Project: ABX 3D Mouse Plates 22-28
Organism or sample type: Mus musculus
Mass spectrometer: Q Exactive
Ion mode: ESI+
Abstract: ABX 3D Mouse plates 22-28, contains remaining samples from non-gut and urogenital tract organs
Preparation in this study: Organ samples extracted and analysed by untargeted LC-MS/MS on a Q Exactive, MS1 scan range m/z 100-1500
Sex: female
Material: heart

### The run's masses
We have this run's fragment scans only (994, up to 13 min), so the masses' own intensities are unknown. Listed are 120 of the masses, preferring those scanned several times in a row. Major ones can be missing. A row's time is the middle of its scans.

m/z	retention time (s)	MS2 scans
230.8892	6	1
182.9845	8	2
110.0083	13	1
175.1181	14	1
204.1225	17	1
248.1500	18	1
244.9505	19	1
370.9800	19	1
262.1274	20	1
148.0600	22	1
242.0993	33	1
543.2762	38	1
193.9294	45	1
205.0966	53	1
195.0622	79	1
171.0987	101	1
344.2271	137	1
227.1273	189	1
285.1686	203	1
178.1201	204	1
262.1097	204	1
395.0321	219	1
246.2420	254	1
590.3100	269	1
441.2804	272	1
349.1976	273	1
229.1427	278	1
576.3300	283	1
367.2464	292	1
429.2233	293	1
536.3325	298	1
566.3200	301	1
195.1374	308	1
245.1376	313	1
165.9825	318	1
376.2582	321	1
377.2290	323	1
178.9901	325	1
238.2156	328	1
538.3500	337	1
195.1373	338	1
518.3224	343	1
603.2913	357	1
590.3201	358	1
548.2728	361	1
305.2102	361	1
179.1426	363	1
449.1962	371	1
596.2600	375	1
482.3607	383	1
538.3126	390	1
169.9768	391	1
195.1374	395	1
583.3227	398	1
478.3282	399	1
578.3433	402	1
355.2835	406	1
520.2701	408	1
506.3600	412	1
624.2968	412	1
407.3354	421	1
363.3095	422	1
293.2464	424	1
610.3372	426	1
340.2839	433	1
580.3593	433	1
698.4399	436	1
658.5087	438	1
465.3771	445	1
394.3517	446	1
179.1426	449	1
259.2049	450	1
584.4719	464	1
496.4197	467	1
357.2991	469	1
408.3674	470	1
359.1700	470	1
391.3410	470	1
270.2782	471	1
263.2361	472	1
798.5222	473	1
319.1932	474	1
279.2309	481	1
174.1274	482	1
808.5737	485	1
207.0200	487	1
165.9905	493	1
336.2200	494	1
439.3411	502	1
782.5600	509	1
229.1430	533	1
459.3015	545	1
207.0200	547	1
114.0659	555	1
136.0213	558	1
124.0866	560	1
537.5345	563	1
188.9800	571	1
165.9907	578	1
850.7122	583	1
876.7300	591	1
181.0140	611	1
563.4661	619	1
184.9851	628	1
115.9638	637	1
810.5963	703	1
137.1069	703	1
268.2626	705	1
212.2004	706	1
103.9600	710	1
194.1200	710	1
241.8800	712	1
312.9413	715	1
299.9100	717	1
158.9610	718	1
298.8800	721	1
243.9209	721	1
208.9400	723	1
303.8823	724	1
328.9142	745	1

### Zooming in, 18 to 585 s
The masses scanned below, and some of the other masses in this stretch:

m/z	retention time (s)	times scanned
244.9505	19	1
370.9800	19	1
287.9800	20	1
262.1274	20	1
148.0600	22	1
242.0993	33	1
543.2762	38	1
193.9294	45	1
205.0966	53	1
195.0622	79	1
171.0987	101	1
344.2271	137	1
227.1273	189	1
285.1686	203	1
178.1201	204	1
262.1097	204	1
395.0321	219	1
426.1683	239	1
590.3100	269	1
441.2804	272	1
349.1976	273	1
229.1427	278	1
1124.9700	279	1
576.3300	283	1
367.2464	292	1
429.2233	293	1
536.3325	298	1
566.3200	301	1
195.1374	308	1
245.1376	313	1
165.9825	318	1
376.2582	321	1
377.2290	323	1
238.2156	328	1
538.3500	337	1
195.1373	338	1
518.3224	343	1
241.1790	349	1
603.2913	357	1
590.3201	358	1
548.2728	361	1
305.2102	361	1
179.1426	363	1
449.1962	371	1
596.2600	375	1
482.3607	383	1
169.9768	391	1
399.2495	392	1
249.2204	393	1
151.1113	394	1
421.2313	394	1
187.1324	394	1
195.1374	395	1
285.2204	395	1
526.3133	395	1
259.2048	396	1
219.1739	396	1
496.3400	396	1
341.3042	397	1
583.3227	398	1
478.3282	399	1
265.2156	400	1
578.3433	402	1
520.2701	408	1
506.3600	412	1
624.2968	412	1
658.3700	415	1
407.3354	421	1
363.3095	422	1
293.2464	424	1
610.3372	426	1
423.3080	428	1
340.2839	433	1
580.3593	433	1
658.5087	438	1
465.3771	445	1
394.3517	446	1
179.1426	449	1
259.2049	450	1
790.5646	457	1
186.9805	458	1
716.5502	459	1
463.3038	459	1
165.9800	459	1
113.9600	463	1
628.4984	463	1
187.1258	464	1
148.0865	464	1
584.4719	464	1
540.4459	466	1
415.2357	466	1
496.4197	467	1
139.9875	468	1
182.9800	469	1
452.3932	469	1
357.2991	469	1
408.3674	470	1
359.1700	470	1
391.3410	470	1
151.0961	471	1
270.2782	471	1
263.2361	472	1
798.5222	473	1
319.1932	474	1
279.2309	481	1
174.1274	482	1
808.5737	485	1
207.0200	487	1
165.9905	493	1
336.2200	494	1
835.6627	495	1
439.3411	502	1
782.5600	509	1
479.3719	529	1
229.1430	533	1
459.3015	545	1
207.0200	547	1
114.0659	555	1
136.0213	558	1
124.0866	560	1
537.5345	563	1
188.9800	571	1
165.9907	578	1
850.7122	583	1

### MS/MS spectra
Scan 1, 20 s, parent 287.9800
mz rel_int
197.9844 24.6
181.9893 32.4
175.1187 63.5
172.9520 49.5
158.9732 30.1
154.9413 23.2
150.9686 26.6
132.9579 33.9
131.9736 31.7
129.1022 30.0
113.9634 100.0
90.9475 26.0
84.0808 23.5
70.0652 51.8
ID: Probably not a sample metabolite as such: iron adduct ion, FeC8H10NO7+.

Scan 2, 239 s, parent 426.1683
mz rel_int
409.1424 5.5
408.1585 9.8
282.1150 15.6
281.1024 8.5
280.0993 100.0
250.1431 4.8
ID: Tentative composition C19H28N3O6S+.
Peak formulas, by exact mass:
m/z 250.1431 C14H20NO3+ loss of C5H8N2O3S
m/z 280.0993 C14H18NO3S+ loss of C5H10N2O3
m/z 282.1150 C14H20NO3S+ loss of C5H8N2O3
m/z 408.1585 C19H26N3O5S+ loss of H2O
m/z 409.1424 C19H25N2O6S+ loss of NH3
Chance of each structure for C19H27N3O6S [M+H]+:
NC(CCC(=O)NC(CSCCCc1ccccc1)C(=O)NCC(=O)O)C(=O)O 18%
other 82%

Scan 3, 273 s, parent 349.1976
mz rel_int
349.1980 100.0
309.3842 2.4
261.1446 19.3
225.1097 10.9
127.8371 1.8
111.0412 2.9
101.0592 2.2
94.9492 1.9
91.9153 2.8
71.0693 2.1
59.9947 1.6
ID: Ion C18H30NaO5+, likely [M+Na]+ of C18H30O5; structure open.
Peak formulas, by exact mass:
m/z 101.0592 C5H9O2+
m/z 111.0412 C4H8NaO2+
m/z 225.1097 C10H18NaO4+ loss of C8H12O
m/z 261.1446 C14H22NaO3+ loss of C4H8O2
m/z 349.1980 precursor
Chance of each structure for C18H30O5 [M+Na]+:
CCC(O)C1CC(C=CC=CCCCCCCCC(=O)O)OO1 9%
other 91%

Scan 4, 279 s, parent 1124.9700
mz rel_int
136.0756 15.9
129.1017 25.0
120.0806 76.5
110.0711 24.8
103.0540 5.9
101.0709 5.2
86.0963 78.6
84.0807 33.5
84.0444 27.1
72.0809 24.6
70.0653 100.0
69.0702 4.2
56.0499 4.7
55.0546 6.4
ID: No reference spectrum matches. Formula: undetermined. Small ions: 136.0756 C8H10NO+, 120.0806 C8H10N+, 110.0711 C5H8N3+, 103.0540 C8H7+, 101.0709 C4H9N2O+, 86.0963 C5H12N+, 84.0807 C5H10N+, 84.0444 C4H6NO+, 72.0809 C4H10N+, 70.0653 C4H8N+, 55.0546 C4H7+. Often a marker: 136.0756 (tyrosine immonium), 120.0806 (phenylalanine immonium), 110.0711 (histidine immonium); isomers are possible.

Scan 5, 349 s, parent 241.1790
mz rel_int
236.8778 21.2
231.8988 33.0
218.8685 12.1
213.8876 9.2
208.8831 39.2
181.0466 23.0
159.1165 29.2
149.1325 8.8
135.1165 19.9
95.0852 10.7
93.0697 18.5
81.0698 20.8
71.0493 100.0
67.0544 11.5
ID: Composition C14H25O3+; not identified further.
Peak formulas, by exact mass:
m/z 67.0544 C5H7+ loss of C9H18O3
m/z 71.0493 C4H7O+ loss of C10H18O2
m/z 81.0698 C6H9+ loss of C8H16O3
m/z 93.0697 C7H9+ loss of C7H16O3
m/z 95.0852 C7H11+ loss of C7H14O3
m/z 135.1165 C10H15+ loss of C4H10O3
m/z 149.1325 C11H17+ loss of C3H8O3
m/z 159.1165 C12H15+

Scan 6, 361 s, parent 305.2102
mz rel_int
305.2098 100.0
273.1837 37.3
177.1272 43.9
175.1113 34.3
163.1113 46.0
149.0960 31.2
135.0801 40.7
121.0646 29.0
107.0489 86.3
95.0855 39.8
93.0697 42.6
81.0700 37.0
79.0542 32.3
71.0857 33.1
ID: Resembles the [M+H-H2O]+ spectrum of FA 20:4;O (m/z 303.2319); the precursor differs by +O -CH2. That gives C19H29O3+. The link is tentative.
Peak formulas, by exact mass:
m/z 71.0857 C5H11+
m/z 79.0542 C6H7+
m/z 81.0700 C6H9+
m/z 93.0697 C7H9+
m/z 95.0855 C7H11+
m/z 107.0489 C7H7O+ loss of C12H22O2
m/z 121.0646 C8H9O+ loss of C11H20O2
m/z 135.0801 C9H11O+ loss of C10H18O2
m/z 149.0960 C10H13O+ loss of C9H16O2
m/z 163.1113 C11H15O+ loss of C8H14O2
m/z 175.1113 C12H15O+ loss of C7H14O2
m/z 177.1272 C12H17O+ loss of C7H12O2
m/z 305.2098 precursor

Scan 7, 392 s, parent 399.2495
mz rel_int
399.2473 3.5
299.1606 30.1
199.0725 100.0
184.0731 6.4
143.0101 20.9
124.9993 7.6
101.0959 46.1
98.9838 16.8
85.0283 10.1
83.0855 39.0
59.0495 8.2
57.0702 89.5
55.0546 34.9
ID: Tri(butoxyethyl)phosphate, CCCCOCCOP(=O)(OCCOCCCC)OCCOCCCC; C18H39O7P, [M+H]+. No standard was run.
Peak formulas, by exact mass:
m/z 55.0546 C4H7+
m/z 57.0702 C4H9+ (piece *CCCC)
m/z 59.0495 C3H7O+
m/z 83.0855 C6H11+
m/z 85.0283 C4H5O2+
m/z 98.9838 H4O4P+
m/z 101.0959 C6H13O+ (piece *CCOCCCC)
m/z 124.9993 C2H6O4P+
m/z 143.0101 C2H8O5P+
m/z 199.0725 C6H16O5P+
m/z 299.1606 C12H28O6P+ (piece *OP(=O)(OCCOCCCC)OCCOCCCC)
m/z 399.2473 precursor
Chance of each structure for C18H39O7P [M+H]+:
Tri(butoxyethyl)phosphate, CCCCOCCOP(=O)(OCCOCCCC)OCCOCCCC 97%
other 3%

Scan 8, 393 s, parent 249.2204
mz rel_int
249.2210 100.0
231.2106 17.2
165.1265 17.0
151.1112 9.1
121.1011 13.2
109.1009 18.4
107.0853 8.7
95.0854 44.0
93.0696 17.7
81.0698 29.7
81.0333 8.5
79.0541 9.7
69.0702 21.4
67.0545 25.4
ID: Composition C17H29O+; not identified further.
Peak formulas, by exact mass:
m/z 67.0545 C5H7+ loss of C12H22O
m/z 69.0702 C5H9+ loss of C12H20O
m/z 79.0541 C6H7+ loss of C11H22O
m/z 81.0333 C5H5O+ loss of C12H24
m/z 81.0698 C6H9+ loss of C11H20O
m/z 93.0696 C7H9+ loss of C10H20O
m/z 95.0854 C7H11+ loss of C10H18O
m/z 107.0853 C8H11+ loss of C9H18O
m/z 109.1009 C8H13+ loss of C9H16O
m/z 121.1011 C9H13+ loss of C8H16O
m/z 151.1112 C10H15O+ loss of C7H14
m/z 165.1265 C11H17O+ loss of C6H12
m/z 231.2106 C17H27+ loss of H2O
m/z 249.2210 precursor

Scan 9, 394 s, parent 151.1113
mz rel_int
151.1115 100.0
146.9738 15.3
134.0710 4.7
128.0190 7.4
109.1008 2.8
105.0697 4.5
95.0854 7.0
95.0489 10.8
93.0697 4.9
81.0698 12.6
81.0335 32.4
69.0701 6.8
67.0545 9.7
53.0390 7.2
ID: Composition C10H15O+; not identified further.
Peak formulas, by exact mass:
m/z 53.0390 C4H5+ loss of C6H10O
m/z 67.0545 C5H7+ loss of C5H8O
m/z 69.0701 C5H9+ loss of C5H6O
m/z 81.0335 C5H5O+ loss of C5H10
m/z 81.0698 C6H9+ loss of C4H6O
m/z 93.0697 C7H9+ loss of C3H6O
m/z 95.0489 C6H7O+ loss of C4H8
m/z 95.0854 C7H11+ loss of C3H4O
m/z 105.0697 C8H9+ loss of C2H6O
m/z 109.1008 C8H13+ loss of C2H2O
m/z 151.1115 precursor

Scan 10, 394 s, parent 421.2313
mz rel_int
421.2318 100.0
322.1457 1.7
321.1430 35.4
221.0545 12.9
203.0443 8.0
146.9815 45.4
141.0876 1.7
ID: Appears at about the same time as scan 7, and together they fit one molecule, C18H39O7P, as [M+H]+ there and [M+Na]+ here. So this ion is probably C18H39NaO7P+.
Peak formulas, by exact mass:
m/z 146.9815 C2H5NaO4P+
m/z 203.0443 C6H13NaO4P+
m/z 221.0545 C6H15NaO5P+
m/z 321.1430 C12H27NaO6P+ loss of C6H12O
m/z 421.2318 precursor
Chance of each structure for C18H39O7P [M+Na]+:
Tri(butoxyethyl)phosphate, CCCCOCCOP(=O)(OCCOCCCC)OCCOCCCC 17%
other 83%

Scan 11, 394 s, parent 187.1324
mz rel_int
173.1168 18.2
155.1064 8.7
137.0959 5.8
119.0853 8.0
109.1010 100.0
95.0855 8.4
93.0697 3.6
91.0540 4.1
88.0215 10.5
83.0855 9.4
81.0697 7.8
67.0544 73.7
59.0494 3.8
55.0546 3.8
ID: Ion C10H19O3+, likely [M+H]+ of C10H18O3; structure open.
Peak formulas, by exact mass:
m/z 67.0544 C5H7+ loss of C5H12O3
m/z 81.0697 C6H9+ loss of C4H10O3
m/z 83.0855 C6H11+ loss of C4H8O3
m/z 91.0540 C7H7+
m/z 95.0855 C7H11+ loss of C3H8O3
m/z 109.1010 C8H13+ loss of C2H6O3
m/z 119.0853 C9H11+
m/z 137.0959 C9H13O+
m/z 155.1064 C9H15O2+ loss of CH4O
m/z 173.1168 C9H17O3+ loss of CH2
Chance of each structure for C10H18O3 [M+H]+:
Methyl 9-oxononanoate, COC(=O)CCCCCCCC=O 18%
other 82%

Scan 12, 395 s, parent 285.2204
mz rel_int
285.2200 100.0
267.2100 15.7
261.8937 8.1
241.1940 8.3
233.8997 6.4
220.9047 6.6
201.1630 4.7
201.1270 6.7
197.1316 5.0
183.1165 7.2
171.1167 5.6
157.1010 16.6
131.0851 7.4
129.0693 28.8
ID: Tentative composition C20H29O+.
Peak formulas, by exact mass:
m/z 129.0693 C10H9+ loss of C10H20O
m/z 131.0851 C10H11+ loss of C10H18O
m/z 157.1010 C12H13+ loss of C8H16O
m/z 171.1167 C13H15+ loss of C7H14O
m/z 183.1165 C14H15+ loss of C6H14O
m/z 197.1316 C15H17+ loss of C5H12O
m/z 201.1270 C14H17O+ loss of C6H12
m/z 201.1630 C15H21+ loss of C5H8O
m/z 241.1940 C18H25+ loss of C2H4O
m/z 267.2100 C20H27+ loss of H2O
m/z 285.2200 precursor

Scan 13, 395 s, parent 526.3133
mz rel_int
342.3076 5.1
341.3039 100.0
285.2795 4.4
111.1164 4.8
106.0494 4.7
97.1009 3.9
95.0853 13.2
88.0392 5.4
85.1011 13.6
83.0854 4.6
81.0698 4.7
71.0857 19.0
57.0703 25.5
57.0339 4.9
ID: Composition C24H49NO9P+; not identified further. Class: Glycerophospholipids.
Peak formulas, by exact mass:
m/z 57.0339 C3H5O+
m/z 57.0703 C4H9+
m/z 71.0857 C5H11+
m/z 81.0698 C6H9+
m/z 83.0854 C6H11+
m/z 85.1011 C6H13+
m/z 88.0392 C3H6NO2+
m/z 95.0853 C7H11+
m/z 106.0494 C3H8NO3+
m/z 111.1164 C8H15+
m/z 285.2795 C18H37O2+
m/z 341.3039 C21H41O3+ loss of C3H8NO6P

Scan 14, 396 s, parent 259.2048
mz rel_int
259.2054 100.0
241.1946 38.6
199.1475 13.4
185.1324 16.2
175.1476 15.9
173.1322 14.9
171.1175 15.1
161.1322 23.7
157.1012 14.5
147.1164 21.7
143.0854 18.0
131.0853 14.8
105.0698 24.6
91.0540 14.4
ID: Composition C18H27O+; not identified further. Class: Fatty Acyls.
Peak formulas, by exact mass:
m/z 91.0540 C7H7+ loss of C11H20O
m/z 105.0698 C8H9+ loss of C10H18O
m/z 131.0853 C10H11+ loss of C8H16O
m/z 143.0854 C11H11+ loss of C7H16O
m/z 147.1164 C11H15+ loss of C7H12O
m/z 157.1012 C12H13+ loss of C6H14O
m/z 161.1322 C12H17+ loss of C6H10O
m/z 173.1322 C13H17+ loss of C5H10O
m/z 175.1476 C13H19+ loss of C5H8O
m/z 185.1324 C14H17+ loss of C4H10O
m/z 199.1475 C15H19+ loss of C3H8O
m/z 241.1946 C18H25+ loss of H2O
m/z 259.2054 precursor

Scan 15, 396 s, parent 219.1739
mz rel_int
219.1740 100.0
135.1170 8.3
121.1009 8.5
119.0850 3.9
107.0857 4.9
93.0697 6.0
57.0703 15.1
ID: Composition C15H23O+; not identified further.
Peak formulas, by exact mass:
m/z 57.0703 C4H9+ loss of C11H14O
m/z 93.0697 C7H9+ loss of C8H14O
m/z 107.0857 C8H11+ loss of C7H12O
m/z 119.0850 C9H11+ loss of C6H12O
m/z 121.1009 C9H13+ loss of C6H10O
m/z 135.1170 C10H15+ loss of C5H8O
m/z 219.1740 precursor

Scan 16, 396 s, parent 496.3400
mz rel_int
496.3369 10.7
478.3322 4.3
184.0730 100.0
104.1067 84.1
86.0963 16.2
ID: Level 3: LPC 16:0 | C24H50NO7P | [M+H]+. Branching and the place of the chain on the backbone are not determined.
Peak formulas, by exact mass:
m/z 86.0963 C5H12N+
m/z 104.1067 C5H14NO+
m/z 184.0730 C5H15NO4P+
m/z 496.3369 precursor

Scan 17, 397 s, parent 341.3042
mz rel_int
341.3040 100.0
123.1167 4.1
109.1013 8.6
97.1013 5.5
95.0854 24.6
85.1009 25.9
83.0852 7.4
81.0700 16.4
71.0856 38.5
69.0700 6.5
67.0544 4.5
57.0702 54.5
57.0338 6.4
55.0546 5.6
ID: Composition C21H41O3+; not identified further. May be an in-source fragment.
Peak formulas, by exact mass:
m/z 55.0546 C4H7+
m/z 57.0338 C3H5O+
m/z 57.0702 C4H9+
m/z 67.0544 C5H7+
m/z 69.0700 C5H9+
m/z 71.0856 C5H11+
m/z 81.0700 C6H9+
m/z 83.0852 C6H11+
m/z 85.1009 C6H13+
m/z 95.0854 C7H11+
m/z 97.1013 C7H13+
m/z 109.1013 C8H13+
m/z 123.1167 C9H15+
m/z 341.3040 precursor

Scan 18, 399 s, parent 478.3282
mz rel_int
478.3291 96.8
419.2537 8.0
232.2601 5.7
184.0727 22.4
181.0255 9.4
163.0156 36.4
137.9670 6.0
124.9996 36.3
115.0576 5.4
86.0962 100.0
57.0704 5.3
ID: Elutes with scan 16, and together they fit one molecule, C24H50NO7P, as [M+H]+ there and [M+H-H2O]+ here. The ion is then C24H49NO6P+.
Peak formulas, by exact mass:
m/z 57.0704 C4H9+
m/z 86.0962 C5H12N+
m/z 124.9996 C2H6O4P+
m/z 163.0156 C5H8O4P+
m/z 181.0255 C5H10O5P+
m/z 184.0727 C5H15NO4P+
m/z 419.2537 C21H40O6P+ loss of C3H9N
m/z 478.3291 precursor

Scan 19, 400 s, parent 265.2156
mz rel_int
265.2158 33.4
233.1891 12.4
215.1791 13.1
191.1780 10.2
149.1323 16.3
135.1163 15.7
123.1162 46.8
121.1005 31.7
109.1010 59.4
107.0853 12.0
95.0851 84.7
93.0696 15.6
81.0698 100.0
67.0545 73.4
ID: Composition C17H29O2+; not identified further. Class: Fatty Acyls.
Peak formulas, by exact mass:
m/z 67.0545 C5H7+ loss of C12H22O2
m/z 81.0698 C6H9+ loss of C11H20O2
m/z 93.0696 C7H9+ loss of C10H20O2
m/z 95.0851 C7H11+ loss of C10H18O2
m/z 107.0853 C8H11+ loss of C9H18O2
m/z 109.1010 C8H13+ loss of C9H16O2
m/z 121.1005 C9H13+ loss of C8H16O2
m/z 123.1162 C9H15+ loss of C8H14O2
m/z 135.1163 C10H15+ loss of C7H14O2
m/z 149.1323 C11H17+ loss of C6H12O2
m/z 215.1791 C16H23+
m/z 233.1891 C16H25O+ loss of CH4O
m/z 265.2158 precursor

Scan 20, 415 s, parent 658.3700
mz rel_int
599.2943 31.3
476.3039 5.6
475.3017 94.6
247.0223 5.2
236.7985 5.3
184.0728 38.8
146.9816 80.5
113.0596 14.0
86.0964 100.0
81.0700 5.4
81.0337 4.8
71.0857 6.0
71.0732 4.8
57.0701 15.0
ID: Tentative composition C31H58NNaO10P+.
Peak formulas, by exact mass:
m/z 57.0701 C4H9+
m/z 71.0857 C5H11+
m/z 81.0337 C5H5O+
m/z 81.0700 C6H9+
m/z 86.0964 C5H12N+
m/z 113.0596 C6H9O2+
m/z 146.9816 C2H5NaO4P+
m/z 247.0223 C12H7O6+
m/z 599.2943 C28H49NaO10P+ loss of C3H9N

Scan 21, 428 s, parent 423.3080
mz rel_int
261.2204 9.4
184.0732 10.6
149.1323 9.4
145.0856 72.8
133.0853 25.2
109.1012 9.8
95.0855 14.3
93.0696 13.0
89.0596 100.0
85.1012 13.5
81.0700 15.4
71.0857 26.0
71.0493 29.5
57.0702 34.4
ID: Tentative composition C25H43O5+.
Peak formulas, by exact mass:
m/z 57.0702 C4H9+
m/z 71.0493 C4H7O+
m/z 71.0857 C5H11+
m/z 81.0700 C6H9+
m/z 85.1012 C6H13+
m/z 93.0696 C7H9+
m/z 95.0855 C7H11+
m/z 109.1012 C8H13+
m/z 145.0856 C7H13O3+
m/z 149.1323 C11H17+
m/z 261.2204 C18H29O+ loss of C7H14O4

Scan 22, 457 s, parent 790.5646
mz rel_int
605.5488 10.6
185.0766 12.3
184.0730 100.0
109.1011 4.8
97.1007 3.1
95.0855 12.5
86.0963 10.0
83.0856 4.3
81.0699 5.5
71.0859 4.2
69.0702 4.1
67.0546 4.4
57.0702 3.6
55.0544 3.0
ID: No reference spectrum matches. Formula: undetermined. Small ions: 95.0855 C7H11+, 86.0963 C5H12N+, 81.0699 C6H9+.

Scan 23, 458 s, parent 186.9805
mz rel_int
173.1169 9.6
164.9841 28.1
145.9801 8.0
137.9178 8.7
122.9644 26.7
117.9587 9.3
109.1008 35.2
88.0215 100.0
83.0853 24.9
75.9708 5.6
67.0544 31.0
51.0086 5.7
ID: Reads as inorganic or metal-containing ion. A better scan would help confirm this.

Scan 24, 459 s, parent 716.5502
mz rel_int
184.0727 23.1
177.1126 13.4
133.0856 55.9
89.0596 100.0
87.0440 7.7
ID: Ion C36H78NO12+, likely [M+NH4]+ of C36H74O12; structure open.
Peak formulas, by exact mass:
m/z 87.0440 C4H7O2+
m/z 89.0596 C4H9O2+
m/z 133.0856 C6H13O3+
m/z 177.1126 C8H17O4+
Chance of each structure for C36H74O12 [M+NH4]+:
CCCCCCCCCCCCCCOCCOCCOCCOCCOCCOCCOCCOCCOCCOCCOCCO 46%
other 54%

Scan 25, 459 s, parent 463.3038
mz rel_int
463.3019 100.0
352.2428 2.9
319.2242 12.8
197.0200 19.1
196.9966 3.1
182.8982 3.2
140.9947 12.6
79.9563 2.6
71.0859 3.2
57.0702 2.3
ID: Tentative composition C25H44NaO6+. A better scan would help confirm this.
Peak formulas, by exact mass:
m/z 57.0702 C4H9+
m/z 71.0859 C5H11+
m/z 319.2242 C18H32NaO3+ loss of C7H12O3
m/z 463.3019 precursor

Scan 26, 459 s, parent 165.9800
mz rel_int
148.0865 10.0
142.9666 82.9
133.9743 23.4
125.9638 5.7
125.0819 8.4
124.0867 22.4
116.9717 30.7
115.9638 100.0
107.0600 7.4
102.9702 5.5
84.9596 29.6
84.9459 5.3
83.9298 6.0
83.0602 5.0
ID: Reads as inorganic or metal-containing ion.

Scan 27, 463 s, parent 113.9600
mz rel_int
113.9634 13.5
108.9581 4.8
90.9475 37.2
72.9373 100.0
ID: Reads as inorganic or metal-containing ion.

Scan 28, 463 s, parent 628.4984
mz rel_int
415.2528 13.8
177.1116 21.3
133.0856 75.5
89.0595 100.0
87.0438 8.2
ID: [M+NH4]+ of C32H66O10; a weak lead is CCCCCCCCCCCCCCOCCOCCOCCOCCOCCOCCOCCOCCOCCO or something close to it. Class: Organooxygen compounds.
Peak formulas, by exact mass:
m/z 87.0438 C4H7O2+
m/z 89.0595 C4H9O2+
m/z 133.0856 C6H13O3+
m/z 177.1116 C8H17O4+
m/z 415.2528 C18H39O10+

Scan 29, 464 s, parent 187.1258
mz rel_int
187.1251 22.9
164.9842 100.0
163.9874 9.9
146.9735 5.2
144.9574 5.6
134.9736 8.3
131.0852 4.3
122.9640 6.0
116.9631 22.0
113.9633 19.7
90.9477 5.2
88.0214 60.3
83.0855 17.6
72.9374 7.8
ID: Tentative composition C9H19N2S+. A better scan would help confirm this. Some main peaks are unassigned, so the spectrum may be mixed.

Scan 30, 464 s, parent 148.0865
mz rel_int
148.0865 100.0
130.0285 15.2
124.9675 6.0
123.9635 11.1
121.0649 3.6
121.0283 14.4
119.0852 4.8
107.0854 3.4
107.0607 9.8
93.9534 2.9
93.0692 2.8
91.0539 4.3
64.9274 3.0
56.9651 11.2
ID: Tentative composition C8H10N3+.

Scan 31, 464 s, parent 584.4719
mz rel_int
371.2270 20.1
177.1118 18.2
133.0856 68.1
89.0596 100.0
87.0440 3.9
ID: [M+NH4]+ of C30H62O9; a weak lead is CCCCCCCCCCCCCCOCCOCCOCCOCCOCCOCCOCCOCCO or something close to it. Class: Organooxygen compounds.
Peak formulas, by exact mass:
m/z 89.0596 C4H9O2+
m/z 133.0856 C6H13O3+
m/z 177.1118 C8H17O4+
m/z 371.2270 C16H35O9+

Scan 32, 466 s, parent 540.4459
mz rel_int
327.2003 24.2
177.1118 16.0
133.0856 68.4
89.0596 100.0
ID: [M+NH4]+ of C28H58O8; a weak lead is CCCCCCCCCCCCCCOCCOCCOCCOCCOCCOCCOCCO or something close to it. Class: Organooxygen compounds.
Peak formulas, by exact mass:
m/z 327.2003 C14H31O8+

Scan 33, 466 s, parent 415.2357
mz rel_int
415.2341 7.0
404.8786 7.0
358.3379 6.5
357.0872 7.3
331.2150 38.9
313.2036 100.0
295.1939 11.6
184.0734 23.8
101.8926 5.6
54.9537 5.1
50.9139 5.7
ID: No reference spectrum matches. Candidate ion formulas, none certain: C18H41O6P2+ 0.16.

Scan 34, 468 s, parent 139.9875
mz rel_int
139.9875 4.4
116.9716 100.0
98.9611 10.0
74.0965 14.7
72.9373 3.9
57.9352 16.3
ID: Reads as inorganic or metal-containing ion. A better scan would help confirm this.

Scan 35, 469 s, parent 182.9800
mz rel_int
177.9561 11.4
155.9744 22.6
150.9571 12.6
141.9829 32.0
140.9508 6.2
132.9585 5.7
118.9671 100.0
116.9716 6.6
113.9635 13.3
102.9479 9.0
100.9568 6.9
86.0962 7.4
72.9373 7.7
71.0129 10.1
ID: Reads as inorganic or metal-containing ion.

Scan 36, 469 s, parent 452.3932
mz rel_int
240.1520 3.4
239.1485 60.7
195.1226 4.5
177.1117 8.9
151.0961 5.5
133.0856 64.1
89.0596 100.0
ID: [M+NH4]+ of C24H50O6; probably CCCCCCCCCCCCCCOCCOCCOCCOCCOCCO or a near isomer. Class: Organooxygen compounds.
Peak formulas, by exact mass:
m/z 151.0961 C6H15O4+
m/z 195.1226 C8H19O5+
m/z 239.1485 C10H23O6+

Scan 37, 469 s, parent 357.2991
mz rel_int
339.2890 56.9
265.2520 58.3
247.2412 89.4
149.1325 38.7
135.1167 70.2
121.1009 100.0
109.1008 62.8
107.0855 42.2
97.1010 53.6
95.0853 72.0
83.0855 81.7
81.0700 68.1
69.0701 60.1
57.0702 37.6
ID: Tentatively the lipid MG 18:1 (C21H40O4, [M+H]+).
Peak formulas, by exact mass:
m/z 57.0702 C4H9+
m/z 69.0701 C5H9+
m/z 81.0700 C6H9+
m/z 83.0855 C6H11+
m/z 95.0853 C7H11+
m/z 97.1010 C7H13+
m/z 107.0855 C8H11+
m/z 109.1008 C8H13+
m/z 121.1009 C9H13+
m/z 135.1167 C10H15+
m/z 149.1325 C11H17+
m/z 247.2412 C18H31+
m/z 265.2520 C18H33O+ loss of C3H8O3
m/z 339.2890 C21H39O3+ loss of H2O

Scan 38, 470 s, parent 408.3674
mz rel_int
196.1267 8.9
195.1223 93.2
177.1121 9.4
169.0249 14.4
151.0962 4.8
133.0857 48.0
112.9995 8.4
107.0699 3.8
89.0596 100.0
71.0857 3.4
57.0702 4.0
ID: [M+NH4]+ of C22H46O5; a weak lead is 2-[2-[2-(2-tetradecoxyethoxy)ethoxy]ethoxy]ethanol, CCCCCCCCCCCCCCOCCOCCOCCOCCO or something close to it. Class: Organooxygen compounds.
Peak formulas, by exact mass:
m/z 151.0962 C6H15O4+
m/z 195.1223 C8H19O5+

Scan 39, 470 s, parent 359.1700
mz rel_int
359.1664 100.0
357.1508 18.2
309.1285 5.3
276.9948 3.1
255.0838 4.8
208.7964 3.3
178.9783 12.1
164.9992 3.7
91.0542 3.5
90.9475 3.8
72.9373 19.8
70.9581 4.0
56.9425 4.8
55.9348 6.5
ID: Probably not a sample metabolite as such: iron adduct ion, FeC17H35O2S+.

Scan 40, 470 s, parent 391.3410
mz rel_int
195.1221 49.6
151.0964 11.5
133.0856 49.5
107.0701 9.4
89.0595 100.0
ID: Elutes with scan 38, and together they fit one molecule, C22H46O5, as [M+NH4]+ there and [M+H]+ here. [M+H]+ of C22H46O5; probably 2-[2-[2-(2-tetradecoxyethoxy)ethoxy]ethoxy]ethanol, CCCCCCCCCCCCCCOCCOCCOCCOCCO or a near isomer. Class: Organooxygen compounds.
Peak formulas, by exact mass:
m/z 107.0701 C4H11O3+
m/z 151.0964 C6H15O4+
m/z 195.1221 C8H19O5+ loss of C14H28

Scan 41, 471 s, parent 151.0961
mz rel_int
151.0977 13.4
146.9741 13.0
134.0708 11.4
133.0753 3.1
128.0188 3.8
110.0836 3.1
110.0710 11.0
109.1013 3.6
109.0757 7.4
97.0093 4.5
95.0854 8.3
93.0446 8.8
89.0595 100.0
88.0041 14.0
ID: Likely Triethylene glycol, OCCOCCOCCO (C6H14O4, [M+H]+). Class: Organooxygen compounds.
Peak formulas, by exact mass:
m/z 89.0595 C4H9O2+ (piece *CCOCCO)
m/z 151.0977 precursor
Chance of each structure for C6H14O4 [M+H]+:
Triethylene glycol, OCCOCCOCCO 81%
other 19%

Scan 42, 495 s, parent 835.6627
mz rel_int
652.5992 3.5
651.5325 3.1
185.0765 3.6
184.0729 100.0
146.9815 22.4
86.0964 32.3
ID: Tentative composition C47H93N2NaO6P+.
Peak formulas, by exact mass:
m/z 86.0964 C5H12N+
m/z 146.9815 C2H5NaO4P+

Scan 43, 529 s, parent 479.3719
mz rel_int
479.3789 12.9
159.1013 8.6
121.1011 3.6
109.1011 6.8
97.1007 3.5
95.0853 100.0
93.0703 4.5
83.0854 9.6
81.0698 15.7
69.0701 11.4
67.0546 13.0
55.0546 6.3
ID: Formula only (level 4): ion C29H51O5+; adduct uncertain.
Peak formulas, by exact mass:
m/z 55.0546 C4H7+
m/z 67.0546 C5H7+
m/z 69.0701 C5H9+
m/z 81.0698 C6H9+
m/z 83.0854 C6H11+
m/z 93.0703 C7H9+
m/z 95.0853 C7H11+
m/z 109.1011 C8H13+
m/z 159.1013 C8H15O3+

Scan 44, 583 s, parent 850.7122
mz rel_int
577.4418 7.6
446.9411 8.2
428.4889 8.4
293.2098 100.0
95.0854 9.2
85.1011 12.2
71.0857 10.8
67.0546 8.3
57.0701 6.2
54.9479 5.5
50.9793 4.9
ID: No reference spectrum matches. Formula: undetermined. Small ions: 95.0854 C7H11+, 85.1011 C6H13+, 71.0857 C5H11+, 67.0546 C5H7+, 57.0701 C4H9+.

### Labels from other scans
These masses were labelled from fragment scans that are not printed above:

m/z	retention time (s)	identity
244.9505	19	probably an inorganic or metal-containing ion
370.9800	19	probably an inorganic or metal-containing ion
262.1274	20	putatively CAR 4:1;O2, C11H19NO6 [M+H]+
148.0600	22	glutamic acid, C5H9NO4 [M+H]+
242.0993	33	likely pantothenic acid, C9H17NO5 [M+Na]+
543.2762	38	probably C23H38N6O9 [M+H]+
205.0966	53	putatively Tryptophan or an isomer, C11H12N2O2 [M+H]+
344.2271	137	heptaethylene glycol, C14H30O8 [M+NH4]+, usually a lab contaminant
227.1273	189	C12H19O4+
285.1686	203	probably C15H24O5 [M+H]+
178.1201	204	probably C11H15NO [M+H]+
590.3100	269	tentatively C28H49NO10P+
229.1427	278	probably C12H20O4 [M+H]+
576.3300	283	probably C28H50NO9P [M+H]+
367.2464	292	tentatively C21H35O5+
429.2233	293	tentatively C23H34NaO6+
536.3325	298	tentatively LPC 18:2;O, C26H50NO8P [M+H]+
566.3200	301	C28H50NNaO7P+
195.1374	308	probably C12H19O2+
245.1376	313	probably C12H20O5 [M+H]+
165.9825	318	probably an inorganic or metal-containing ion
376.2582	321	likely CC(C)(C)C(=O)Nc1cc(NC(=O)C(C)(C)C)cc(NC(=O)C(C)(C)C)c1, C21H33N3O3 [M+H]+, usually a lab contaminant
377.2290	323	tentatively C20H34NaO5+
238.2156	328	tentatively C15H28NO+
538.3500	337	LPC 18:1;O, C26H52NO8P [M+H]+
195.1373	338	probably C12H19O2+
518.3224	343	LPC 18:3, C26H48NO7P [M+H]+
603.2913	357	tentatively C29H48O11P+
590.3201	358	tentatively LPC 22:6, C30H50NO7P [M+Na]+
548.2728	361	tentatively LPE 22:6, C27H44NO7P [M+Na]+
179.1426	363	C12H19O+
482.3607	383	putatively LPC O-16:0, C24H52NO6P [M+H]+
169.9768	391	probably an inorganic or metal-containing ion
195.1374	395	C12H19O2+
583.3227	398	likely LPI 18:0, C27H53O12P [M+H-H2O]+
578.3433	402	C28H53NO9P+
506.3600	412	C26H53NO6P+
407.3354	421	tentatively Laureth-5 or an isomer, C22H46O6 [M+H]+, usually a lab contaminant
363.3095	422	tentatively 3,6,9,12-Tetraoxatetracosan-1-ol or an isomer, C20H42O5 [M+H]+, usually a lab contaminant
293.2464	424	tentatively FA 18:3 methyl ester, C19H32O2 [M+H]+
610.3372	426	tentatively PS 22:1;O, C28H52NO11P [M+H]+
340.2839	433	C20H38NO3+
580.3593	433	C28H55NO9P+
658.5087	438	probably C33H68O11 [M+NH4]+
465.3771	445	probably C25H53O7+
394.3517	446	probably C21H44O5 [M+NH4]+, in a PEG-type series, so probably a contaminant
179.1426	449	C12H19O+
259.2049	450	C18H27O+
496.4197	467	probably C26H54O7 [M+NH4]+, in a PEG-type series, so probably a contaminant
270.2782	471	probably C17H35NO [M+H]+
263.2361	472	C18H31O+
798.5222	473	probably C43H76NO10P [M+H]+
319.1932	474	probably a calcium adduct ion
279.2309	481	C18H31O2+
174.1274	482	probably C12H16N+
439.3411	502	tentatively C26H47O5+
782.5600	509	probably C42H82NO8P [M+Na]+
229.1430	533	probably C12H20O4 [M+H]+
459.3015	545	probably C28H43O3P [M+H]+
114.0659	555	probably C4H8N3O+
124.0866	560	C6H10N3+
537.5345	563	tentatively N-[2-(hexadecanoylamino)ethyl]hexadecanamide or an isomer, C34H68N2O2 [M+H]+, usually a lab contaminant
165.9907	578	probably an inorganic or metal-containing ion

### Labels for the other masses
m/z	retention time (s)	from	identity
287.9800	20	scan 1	probably an iron adduct ion
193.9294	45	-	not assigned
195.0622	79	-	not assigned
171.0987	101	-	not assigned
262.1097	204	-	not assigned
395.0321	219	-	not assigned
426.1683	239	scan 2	tentatively C19H28N3O6S+
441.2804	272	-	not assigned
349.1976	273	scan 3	probably C18H30O5 [M+Na]+
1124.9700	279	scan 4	not assigned
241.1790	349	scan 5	C14H25O3+
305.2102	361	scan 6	C19H29O3+
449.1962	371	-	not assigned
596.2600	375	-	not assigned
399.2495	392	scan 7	Tri(butoxyethyl)phosphate, C18H39O7P [M+H]+, usually a lab contaminant
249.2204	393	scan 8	C17H29O+
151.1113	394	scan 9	C10H15O+
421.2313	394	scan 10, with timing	probably [M+Na]+ of the molecule that gives 399.2495 (Tri(butoxyethyl)phosphate), usually a lab contaminant
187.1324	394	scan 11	probably C10H18O3 [M+H]+
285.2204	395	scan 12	tentatively C20H29O+
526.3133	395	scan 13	C24H49NO9P+
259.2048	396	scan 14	C18H27O+
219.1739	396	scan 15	C15H23O+
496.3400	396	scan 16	LPC 16:0, C24H50NO7P [M+H]+
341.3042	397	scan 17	C21H41O3+
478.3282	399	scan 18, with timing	probably [M+H-H2O]+ of the molecule that gives 496.3400 (LPC 16:0)
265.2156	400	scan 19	C17H29O2+
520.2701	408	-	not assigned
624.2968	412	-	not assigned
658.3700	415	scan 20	tentatively C31H58NNaO10P+
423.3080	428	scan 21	tentatively C25H43O5+
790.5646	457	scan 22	not assigned
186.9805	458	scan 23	probably an inorganic or metal-containing ion
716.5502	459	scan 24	probably C36H74O12 [M+NH4]+, in a PEG-type series, so probably a contaminant
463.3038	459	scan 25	tentatively C25H44NaO6+
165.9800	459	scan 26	probably an inorganic or metal-containing ion
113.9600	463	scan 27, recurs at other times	probably an inorganic or metal-containing ion (perhaps background, or a peak's tail)
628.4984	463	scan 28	tentatively CCCCCCCCCCCCCCOCCOCCOCCOCCOCCOCCOCCOCCOCCO or an isomer, C32H66O10 [M+NH4]+, usually a lab contaminant
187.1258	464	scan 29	tentatively C9H19N2S+ (the spectrum may be mixed)
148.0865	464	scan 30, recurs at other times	tentatively C8H10N3+ (perhaps background, or a peak's tail)
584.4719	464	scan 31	tentatively CCCCCCCCCCCCCCOCCOCCOCCOCCOCCOCCOCCOCCO or an isomer, C30H62O9 [M+NH4]+, usually a lab contaminant
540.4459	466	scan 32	tentatively CCCCCCCCCCCCCCOCCOCCOCCOCCOCCOCCOCCO or an isomer, C28H58O8 [M+NH4]+, usually a lab contaminant
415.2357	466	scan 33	not assigned
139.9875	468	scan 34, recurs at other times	probably an inorganic or metal-containing ion (perhaps background, or a peak's tail)
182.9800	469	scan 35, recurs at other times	probably an inorganic or metal-containing ion (perhaps background, or a peak's tail)
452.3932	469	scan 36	likely CCCCCCCCCCCCCCOCCOCCOCCOCCOCCO or an isomer, C24H50O6 [M+NH4]+, usually a lab contaminant
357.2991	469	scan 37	tentatively MG 18:1, C21H40O4 [M+H]+
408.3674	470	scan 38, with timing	probably [M+NH4]+ of the molecule that gives 391.3410 (C22H46O5), usually a lab contaminant
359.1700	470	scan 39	probably an iron adduct ion
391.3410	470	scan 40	likely 2-[2-[2-(2-tetradecoxyethoxy)ethoxy]ethoxy]ethanol or an isomer, C22H46O5 [M+H]+, usually a lab contaminant
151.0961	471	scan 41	likely Triethylene glycol, C6H14O4 [M+H]+, usually a lab contaminant
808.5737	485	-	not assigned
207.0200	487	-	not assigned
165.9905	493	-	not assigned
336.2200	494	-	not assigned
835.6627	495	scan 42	tentatively C47H93N2NaO6P+
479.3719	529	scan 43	C29H51O5+
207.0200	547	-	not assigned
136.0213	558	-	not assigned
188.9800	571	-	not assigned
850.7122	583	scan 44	not assigned

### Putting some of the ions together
- At 392 s, 2 masses probably come from one molecule, Tri(butoxyethyl)phosphate (C18H39O7P), usually a lab contaminant: 399.2495 [M+H]+ and 421.2313 [M+Na]+.
- At 396 s, 2 masses probably come from one molecule, LPC 16:0 (C24H50NO7P): 496.3400 [M+H]+ and 478.3282 [M+H-H2O]+.
- At 470 s, 2 masses probably come from one molecule, likely 2-[2-[2-(2-tetradecoxyethoxy)ethoxy]ethoxy]ethanol or an isomer (C22H46O5), usually a lab contaminant: 391.3410 [M+H]+ and 408.3674 [M+NH4]+.